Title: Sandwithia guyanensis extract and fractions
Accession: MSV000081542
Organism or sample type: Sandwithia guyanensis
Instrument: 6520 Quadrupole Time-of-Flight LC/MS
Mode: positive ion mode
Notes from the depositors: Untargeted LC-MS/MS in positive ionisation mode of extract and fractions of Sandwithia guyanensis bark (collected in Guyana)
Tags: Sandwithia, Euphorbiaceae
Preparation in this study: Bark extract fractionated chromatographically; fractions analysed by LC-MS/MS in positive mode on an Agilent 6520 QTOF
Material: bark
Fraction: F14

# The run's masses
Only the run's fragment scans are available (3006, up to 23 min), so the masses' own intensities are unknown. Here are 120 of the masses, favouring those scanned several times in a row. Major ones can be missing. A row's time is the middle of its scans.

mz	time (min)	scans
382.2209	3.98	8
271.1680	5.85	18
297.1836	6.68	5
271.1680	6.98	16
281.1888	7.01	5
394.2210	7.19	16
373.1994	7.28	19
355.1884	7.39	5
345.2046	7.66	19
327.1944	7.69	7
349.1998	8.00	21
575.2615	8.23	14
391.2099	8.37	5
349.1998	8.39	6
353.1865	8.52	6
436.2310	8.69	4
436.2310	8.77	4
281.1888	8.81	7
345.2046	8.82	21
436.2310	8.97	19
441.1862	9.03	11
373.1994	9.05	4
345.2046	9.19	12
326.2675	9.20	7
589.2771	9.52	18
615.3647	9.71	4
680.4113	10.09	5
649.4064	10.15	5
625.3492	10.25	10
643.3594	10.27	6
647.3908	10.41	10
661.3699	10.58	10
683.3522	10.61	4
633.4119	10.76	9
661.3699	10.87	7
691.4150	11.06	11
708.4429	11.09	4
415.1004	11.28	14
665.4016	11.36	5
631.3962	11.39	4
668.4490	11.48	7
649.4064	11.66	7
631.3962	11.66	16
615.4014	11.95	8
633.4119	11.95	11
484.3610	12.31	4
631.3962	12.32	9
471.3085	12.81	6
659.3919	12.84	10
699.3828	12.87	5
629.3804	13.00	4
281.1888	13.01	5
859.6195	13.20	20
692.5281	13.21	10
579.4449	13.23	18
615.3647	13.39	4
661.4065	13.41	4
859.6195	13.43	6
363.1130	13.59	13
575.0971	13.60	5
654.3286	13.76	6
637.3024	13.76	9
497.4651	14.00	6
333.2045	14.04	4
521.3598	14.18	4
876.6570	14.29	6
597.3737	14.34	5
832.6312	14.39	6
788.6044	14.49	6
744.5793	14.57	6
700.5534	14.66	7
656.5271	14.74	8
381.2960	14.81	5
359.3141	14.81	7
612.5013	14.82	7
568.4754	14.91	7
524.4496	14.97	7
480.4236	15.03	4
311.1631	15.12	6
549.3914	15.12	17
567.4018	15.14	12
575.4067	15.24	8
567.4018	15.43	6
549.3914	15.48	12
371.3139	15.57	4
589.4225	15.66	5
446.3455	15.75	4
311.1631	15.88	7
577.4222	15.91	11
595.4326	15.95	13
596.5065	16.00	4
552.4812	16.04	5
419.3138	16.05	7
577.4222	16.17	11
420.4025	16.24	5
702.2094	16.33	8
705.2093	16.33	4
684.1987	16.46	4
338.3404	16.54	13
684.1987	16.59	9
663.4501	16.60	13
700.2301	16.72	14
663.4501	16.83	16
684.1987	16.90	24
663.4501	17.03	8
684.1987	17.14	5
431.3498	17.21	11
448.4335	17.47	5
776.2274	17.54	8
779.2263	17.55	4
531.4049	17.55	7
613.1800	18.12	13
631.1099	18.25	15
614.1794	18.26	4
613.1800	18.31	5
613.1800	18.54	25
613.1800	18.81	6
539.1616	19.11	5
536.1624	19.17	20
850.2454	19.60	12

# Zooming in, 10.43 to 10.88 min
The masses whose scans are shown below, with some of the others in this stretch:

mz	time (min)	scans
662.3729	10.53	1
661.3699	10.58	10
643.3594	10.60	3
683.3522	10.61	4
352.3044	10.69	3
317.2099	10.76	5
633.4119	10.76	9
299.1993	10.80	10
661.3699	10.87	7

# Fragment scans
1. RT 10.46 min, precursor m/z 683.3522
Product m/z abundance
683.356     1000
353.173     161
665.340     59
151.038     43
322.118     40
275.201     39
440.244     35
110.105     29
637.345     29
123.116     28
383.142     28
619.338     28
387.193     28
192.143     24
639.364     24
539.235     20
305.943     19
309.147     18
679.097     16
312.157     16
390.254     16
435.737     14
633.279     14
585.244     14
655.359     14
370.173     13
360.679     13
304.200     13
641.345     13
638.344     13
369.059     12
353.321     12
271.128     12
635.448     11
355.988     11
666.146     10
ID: Tentative composition C40H52NaO8+.
Assigned peaks:
  123.116: C9H15+
  275.201: C18H27O2+
  309.147: C18H22NaO3+
  322.118: C18H19NaO4+•
  353.321: C26H41+
  387.193: C24H28NaO3+
  585.244: C33H38NaO8+
  619.338: C39H48NaO5+
  639.364: C39H52NaO6+
  641.345: C38H50NaO7+
  655.359: C39H52NaO7+
  683.356: C40H52NaO8+ precursor

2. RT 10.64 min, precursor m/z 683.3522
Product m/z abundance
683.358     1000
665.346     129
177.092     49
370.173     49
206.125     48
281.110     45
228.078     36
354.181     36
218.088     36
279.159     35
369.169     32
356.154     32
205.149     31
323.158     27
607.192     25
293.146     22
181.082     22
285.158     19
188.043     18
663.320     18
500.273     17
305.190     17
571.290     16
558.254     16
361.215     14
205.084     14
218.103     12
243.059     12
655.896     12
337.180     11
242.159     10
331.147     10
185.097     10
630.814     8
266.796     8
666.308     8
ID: Tentative composition C40H52NaO8+. This scan alone may not settle the call.
Assigned peaks:
  185.097: C13H13O+
  205.084: C10H14NaO3+
  228.078: C14H12O3+•
  279.159: C16H23O4+
  305.190: C22H25O+
  337.180: C22H25O3+
  354.181: C20H27NaO4+•
  369.169: C22H25O5+
  370.173: C29H22+•
  500.273: C27H41NaO7+•
  665.346: C40H50NaO7+
  683.358: C40H52NaO8+ precursor

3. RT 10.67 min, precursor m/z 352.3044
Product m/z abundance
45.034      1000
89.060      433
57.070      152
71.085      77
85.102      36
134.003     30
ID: Ion C18H42NO5+, likely [M+NH4]+ of C18H38O5; structure open. Likely class: Organooxygen compounds.
Assigned peaks:
  45.034: C2H5O+
  57.070: C4H9+
  71.085: C5H11+
Chance of each structure for C18H38O5 [M+NH4]+:
  2-[2-[2-(2-decoxyethoxy)ethoxy]ethoxy]ethanol, CCCCCCCCCCOCCOCCOCCOCCO: 0.48
  2-[2-[2-(2-decan-2-yloxyethoxy)ethoxy]ethoxy]ethanol, CCCCCCCCC(C)OCCOCCOCCOCCO: 0.05
  none of these: 0.47

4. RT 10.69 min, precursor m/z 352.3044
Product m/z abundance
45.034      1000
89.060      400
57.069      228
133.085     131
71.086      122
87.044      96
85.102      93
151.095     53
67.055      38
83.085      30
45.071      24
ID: Ion C18H42NO5+, likely [M+NH4]+ of C18H38O5; structure open.
Assigned peaks:
  45.034: C2H5O+
  57.069: C4H9+
  71.086: C5H11+
  85.102: C6H13+
  87.044: C4H7O2+
Chance of each structure for C18H38O5 [M+NH4]+:
  2-[2-[2-(2-decoxyethoxy)ethoxy]ethoxy]ethanol, CCCCCCCCCCOCCOCCOCCOCCO: 0.48
  2-[2-[2-(2-decan-2-yloxyethoxy)ethoxy]ethoxy]ethanol, CCCCCCCCC(C)OCCOCCOCCOCCO: 0.05
  none of these: 0.47

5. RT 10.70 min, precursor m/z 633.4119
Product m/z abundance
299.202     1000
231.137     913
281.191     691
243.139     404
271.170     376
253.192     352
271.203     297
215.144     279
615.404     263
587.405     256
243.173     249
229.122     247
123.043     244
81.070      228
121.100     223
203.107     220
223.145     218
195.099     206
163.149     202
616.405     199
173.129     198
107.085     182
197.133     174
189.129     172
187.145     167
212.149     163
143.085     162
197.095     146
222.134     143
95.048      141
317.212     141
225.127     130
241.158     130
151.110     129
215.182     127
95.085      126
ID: The ion is C40H57O6+.

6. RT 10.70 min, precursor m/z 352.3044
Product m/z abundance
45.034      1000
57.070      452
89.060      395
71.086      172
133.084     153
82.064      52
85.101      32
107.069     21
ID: Ion C18H42NO5+, likely [M+NH4]+ of C18H38O5; structure open. Likely class: Organooxygen compounds.
Assigned peaks:
  45.034: C2H5O+
  57.070: C4H9+
  71.086: C5H11+
Chance of each structure for C18H38O5 [M+NH4]+:
  2-[2-[2-(2-decoxyethoxy)ethoxy]ethoxy]ethanol, CCCCCCCCCCOCCOCCOCCOCCO: 0.48
  2-[2-[2-(2-decan-2-yloxyethoxy)ethoxy]ethoxy]ethanol, CCCCCCCCC(C)OCCOCCOCCOCCO: 0.05
  none of these: 0.47

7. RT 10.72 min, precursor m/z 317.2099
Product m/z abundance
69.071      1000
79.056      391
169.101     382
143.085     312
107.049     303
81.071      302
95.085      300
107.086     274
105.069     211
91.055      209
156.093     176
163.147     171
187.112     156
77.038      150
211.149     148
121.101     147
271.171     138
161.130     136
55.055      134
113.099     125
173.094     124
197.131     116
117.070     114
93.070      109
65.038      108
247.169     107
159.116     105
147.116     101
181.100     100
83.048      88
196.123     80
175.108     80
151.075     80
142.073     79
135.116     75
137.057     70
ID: The ion is C20H29O3+.
Assigned peaks:
  55.055: C4H7+
  65.038: C5H5+
  69.071: C5H9+
  77.038: C6H5+
  93.070: C7H9+
  95.085: C7H11+
  105.069: C8H9+
  107.049: C7H7O+
  107.086: C8H11+
  117.070: C9H9+
  121.101: C9H13+
  135.116: C10H15+
  143.085: C11H11+
  147.116: C11H15+
  151.075: C9H11O2+
  156.093: C12H12+•
  159.116: C12H15+
  169.101: C13H13+
  187.112: C13H15O+
  211.149: C16H19+
  247.169: C16H23O2+
  271.171: C18H23O2+

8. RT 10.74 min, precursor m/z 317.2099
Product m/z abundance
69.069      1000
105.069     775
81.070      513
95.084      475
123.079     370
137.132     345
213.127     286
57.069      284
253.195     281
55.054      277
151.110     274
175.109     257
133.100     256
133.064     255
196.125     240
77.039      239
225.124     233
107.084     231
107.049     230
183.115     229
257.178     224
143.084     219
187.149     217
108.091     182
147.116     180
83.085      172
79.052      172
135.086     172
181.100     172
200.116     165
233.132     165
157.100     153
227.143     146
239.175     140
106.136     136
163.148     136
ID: The ion is C20H29O3+.
Assigned peaks:
  55.054: C4H7+
  57.069: C4H9+
  69.069: C5H9+
  77.039: C6H5+
  81.070: C6H9+
  83.085: C6H11+
  105.069: C8H9+
  107.049: C7H7O+
  133.064: C9H9O+
  137.132: C10H17+
  163.148: C12H19+
  187.149: C14H19+
  196.125: C15H16+•
  213.127: C15H17O+
  227.143: C16H19O+
  233.132: C18H17+
  253.195: C19H25+
Chance of each structure for C20H28O3 [M+H]+:
  hydroxyretinoate, CC(C=CC1=C(C)C(O)CCC1(C)C)=CC=CC(C)=CC(=O)O: 0.07
  5,6-epoxyretinoate, CC(C=CC12OC1(C)CCCC2(C)C)=CC=CC(C)=CC(=O)O: 0.06
  none of these: 0.87

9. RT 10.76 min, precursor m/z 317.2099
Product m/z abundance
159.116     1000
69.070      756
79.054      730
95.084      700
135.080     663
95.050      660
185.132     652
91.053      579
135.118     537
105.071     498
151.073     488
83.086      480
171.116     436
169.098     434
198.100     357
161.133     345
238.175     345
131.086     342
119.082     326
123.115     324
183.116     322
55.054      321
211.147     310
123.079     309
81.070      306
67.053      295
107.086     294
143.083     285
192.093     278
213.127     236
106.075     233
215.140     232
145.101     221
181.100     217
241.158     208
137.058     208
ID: The ion is C20H29O3+.
Assigned peaks:
  55.054: C4H7+
  69.070: C5H9+
  79.054: C6H7+
  81.070: C6H9+
  83.086: C6H11+
  91.053: C7H7+
  95.050: C6H7O+
  105.071: C8H9+
  107.086: C8H11+
  131.086: C10H11+
  135.080: C9H11O+
  145.101: C11H13+
  159.116: C12H15+
  161.133: C12H17+
  183.116: C14H15+
  185.132: C14H17+
  213.127: C15H17O+
  241.158: C17H21O+

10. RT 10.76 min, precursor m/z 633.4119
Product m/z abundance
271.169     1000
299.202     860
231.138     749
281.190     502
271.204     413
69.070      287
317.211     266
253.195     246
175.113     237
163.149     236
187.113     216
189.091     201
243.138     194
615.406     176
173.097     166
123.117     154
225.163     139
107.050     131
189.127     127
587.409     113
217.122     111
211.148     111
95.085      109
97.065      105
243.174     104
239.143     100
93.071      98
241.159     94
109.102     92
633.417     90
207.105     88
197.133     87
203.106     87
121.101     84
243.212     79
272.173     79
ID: The ion is C40H57O6+.
Assigned peaks:
  69.070: C5H9+
  95.085: C7H11+
  97.065: C6H9O+
  107.050: C7H7O+
  109.102: C8H13+
  121.101: C9H13+
  123.117: C9H15+
  163.149: C12H19+
  173.097: C12H13O+
  175.113: C12H15O+
  189.091: C12H13O2+
  189.127: C13H17O+
  197.133: C15H17+
  203.106: C13H15O2+
  211.148: C16H19+
  217.122: C14H17O2+
  225.163: C17H21+
  231.138: C15H19O2+
  239.143: C17H19O+
  241.159: C17H21O+
  243.138: C16H19O2+
  243.174: C17H23O+
  253.195: C19H25+
  271.169: C18H23O2+
  281.190: C20H25O+
  299.202: C20H27O2+
  317.211: C20H29O3+
  587.409: C39H55O4+
  615.406: C40H55O5+
  633.417: C40H57O6+ precursor

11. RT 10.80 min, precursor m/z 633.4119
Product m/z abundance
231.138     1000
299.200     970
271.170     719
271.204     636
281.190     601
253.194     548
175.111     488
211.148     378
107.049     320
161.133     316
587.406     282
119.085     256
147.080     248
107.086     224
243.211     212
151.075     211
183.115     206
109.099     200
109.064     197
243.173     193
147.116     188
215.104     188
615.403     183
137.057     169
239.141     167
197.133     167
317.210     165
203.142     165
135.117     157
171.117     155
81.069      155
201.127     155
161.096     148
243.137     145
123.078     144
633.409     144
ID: The ion is C40H57O6+.
Assigned peaks:
  81.069: C6H9+
  107.049: C7H7O+
  107.086: C8H11+
  109.064: C7H9O+
  119.085: C9H11+
  135.117: C10H15+
  147.080: C10H11O+
  147.116: C11H15+
  151.075: C9H11O2+
  161.096: C11H13O+
  161.133: C12H17+
  171.117: C13H15+
  175.111: C12H15O+
  197.133: C15H17+
  201.127: C14H17O+
  211.148: C16H19+
  231.138: C15H19O2+
  243.173: C17H23O+
  243.211: C18H27+
  253.194: C19H25+
  271.170: C18H23O2+
  271.204: C19H27O+
  281.190: C20H25O+
  299.200: C20H27O2+
  317.210: C20H29O3+
  615.403: C40H55O5+
  633.409: C40H57O6+ precursor

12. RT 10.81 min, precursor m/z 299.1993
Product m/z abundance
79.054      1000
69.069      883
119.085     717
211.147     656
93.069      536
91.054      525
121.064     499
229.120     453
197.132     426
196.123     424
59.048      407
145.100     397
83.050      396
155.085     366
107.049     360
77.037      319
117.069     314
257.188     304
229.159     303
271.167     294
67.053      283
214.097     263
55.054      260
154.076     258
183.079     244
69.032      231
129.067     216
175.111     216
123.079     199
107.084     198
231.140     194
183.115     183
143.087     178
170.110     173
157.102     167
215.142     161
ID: The ion is C20H27O2+.
Assigned peaks:
  55.054: C4H7+
  67.053: C5H7+
  69.069: C5H9+
  79.054: C6H7+
  83.050: C5H7O+
  91.054: C7H7+
  93.069: C7H9+
  107.049: C7H7O+
  117.069: C9H9+
  119.085: C9H11+
  121.064: C8H9O+
  155.085: C12H11+
  157.102: C12H13+
  170.110: C13H14+•
  175.111: C12H15O+
  197.132: C15H17+
  215.142: C15H19O+
  229.159: C16H21O+

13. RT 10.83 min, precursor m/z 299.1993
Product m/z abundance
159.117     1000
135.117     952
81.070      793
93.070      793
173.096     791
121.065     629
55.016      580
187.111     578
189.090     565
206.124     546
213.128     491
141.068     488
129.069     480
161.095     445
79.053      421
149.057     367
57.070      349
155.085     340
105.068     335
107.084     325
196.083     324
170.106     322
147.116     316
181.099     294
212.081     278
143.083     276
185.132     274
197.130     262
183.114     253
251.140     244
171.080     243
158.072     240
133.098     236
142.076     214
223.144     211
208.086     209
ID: The ion is C20H27O2+.
Assigned peaks:
  57.070: C4H9+
  79.053: C6H7+
  81.070: C6H9+
  93.070: C7H9+
  121.065: C8H9O+
  135.117: C10H15+
  147.116: C11H15+
  155.085: C12H11+
  158.072: C11H10O+•
  159.117: C12H15+
  171.080: C12H11O+
  173.096: C12H13O+
  185.132: C14H17+
  187.111: C13H15O+
  213.128: C15H17O+
Chance of each structure for C20H26O2 [M+H]+:
  CC12C=CC(=O)C=C1CCC1C2CCC2(C)C(O)CC3CC312: 0.09
  CC1CC2C3CCC4=CC(=O)CCC4(C)C3=CCC2(C)C1=O: 0.08
  CC12C=CC3OC3C=C1CCC1C2CCC2(C)C(=O)CCC12: 0.08
  none of these: 0.75

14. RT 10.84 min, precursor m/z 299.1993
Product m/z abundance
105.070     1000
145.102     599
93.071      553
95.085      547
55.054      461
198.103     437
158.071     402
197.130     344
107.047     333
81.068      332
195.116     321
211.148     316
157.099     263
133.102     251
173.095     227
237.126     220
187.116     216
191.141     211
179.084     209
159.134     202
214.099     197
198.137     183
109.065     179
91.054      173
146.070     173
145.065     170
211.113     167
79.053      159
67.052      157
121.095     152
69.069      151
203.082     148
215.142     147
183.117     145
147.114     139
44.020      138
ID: The ion is C20H27O2+.
Assigned peaks:
  55.054: C4H7+
  69.069: C5H9+
  91.054: C7H7+
  93.071: C7H9+
  95.085: C7H11+
  105.070: C8H9+
  109.065: C7H9O+
  133.102: C10H13+
  145.065: C10H9O+
  145.102: C11H13+
  183.117: C14H15+
  195.116: C15H15+
  198.103: C14H14O+•
  211.148: C16H19+
  214.099: C14H14O2+•

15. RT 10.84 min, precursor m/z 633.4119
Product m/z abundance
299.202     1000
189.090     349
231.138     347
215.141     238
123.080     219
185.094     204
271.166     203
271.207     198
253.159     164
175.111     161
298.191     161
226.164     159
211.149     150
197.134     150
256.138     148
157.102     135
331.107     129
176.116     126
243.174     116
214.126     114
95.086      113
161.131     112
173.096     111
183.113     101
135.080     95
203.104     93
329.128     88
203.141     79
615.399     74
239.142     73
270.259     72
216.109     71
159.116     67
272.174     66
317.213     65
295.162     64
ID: The ion is C40H57O6+.
Assigned peaks:
  95.086: C7H11+
  123.080: C8H11O+
  135.080: C9H11O+
  157.102: C12H13+
  159.116: C12H15+
  173.096: C12H13O+
  189.090: C12H13O2+
  211.149: C16H19+
  231.138: C15H19O2+
  243.174: C17H23O+
  253.159: C18H21O+
  271.207: C19H27O+
  298.191: C20H26O2+•
  299.202: C20H27O2+

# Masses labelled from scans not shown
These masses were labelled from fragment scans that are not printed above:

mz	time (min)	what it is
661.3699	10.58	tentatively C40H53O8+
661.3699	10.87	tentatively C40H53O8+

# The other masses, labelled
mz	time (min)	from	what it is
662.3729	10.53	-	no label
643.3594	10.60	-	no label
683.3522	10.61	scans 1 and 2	tentatively C40H52NaO8+
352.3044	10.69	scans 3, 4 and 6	probably C18H38O5 [M+NH4]+
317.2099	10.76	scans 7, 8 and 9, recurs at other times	C20H29O3+ (perhaps background, or a peak's tail)
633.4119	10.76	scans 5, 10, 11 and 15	probably C40H57O6+
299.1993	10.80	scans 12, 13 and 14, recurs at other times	C20H27O2+ (perhaps background, or a peak's tail)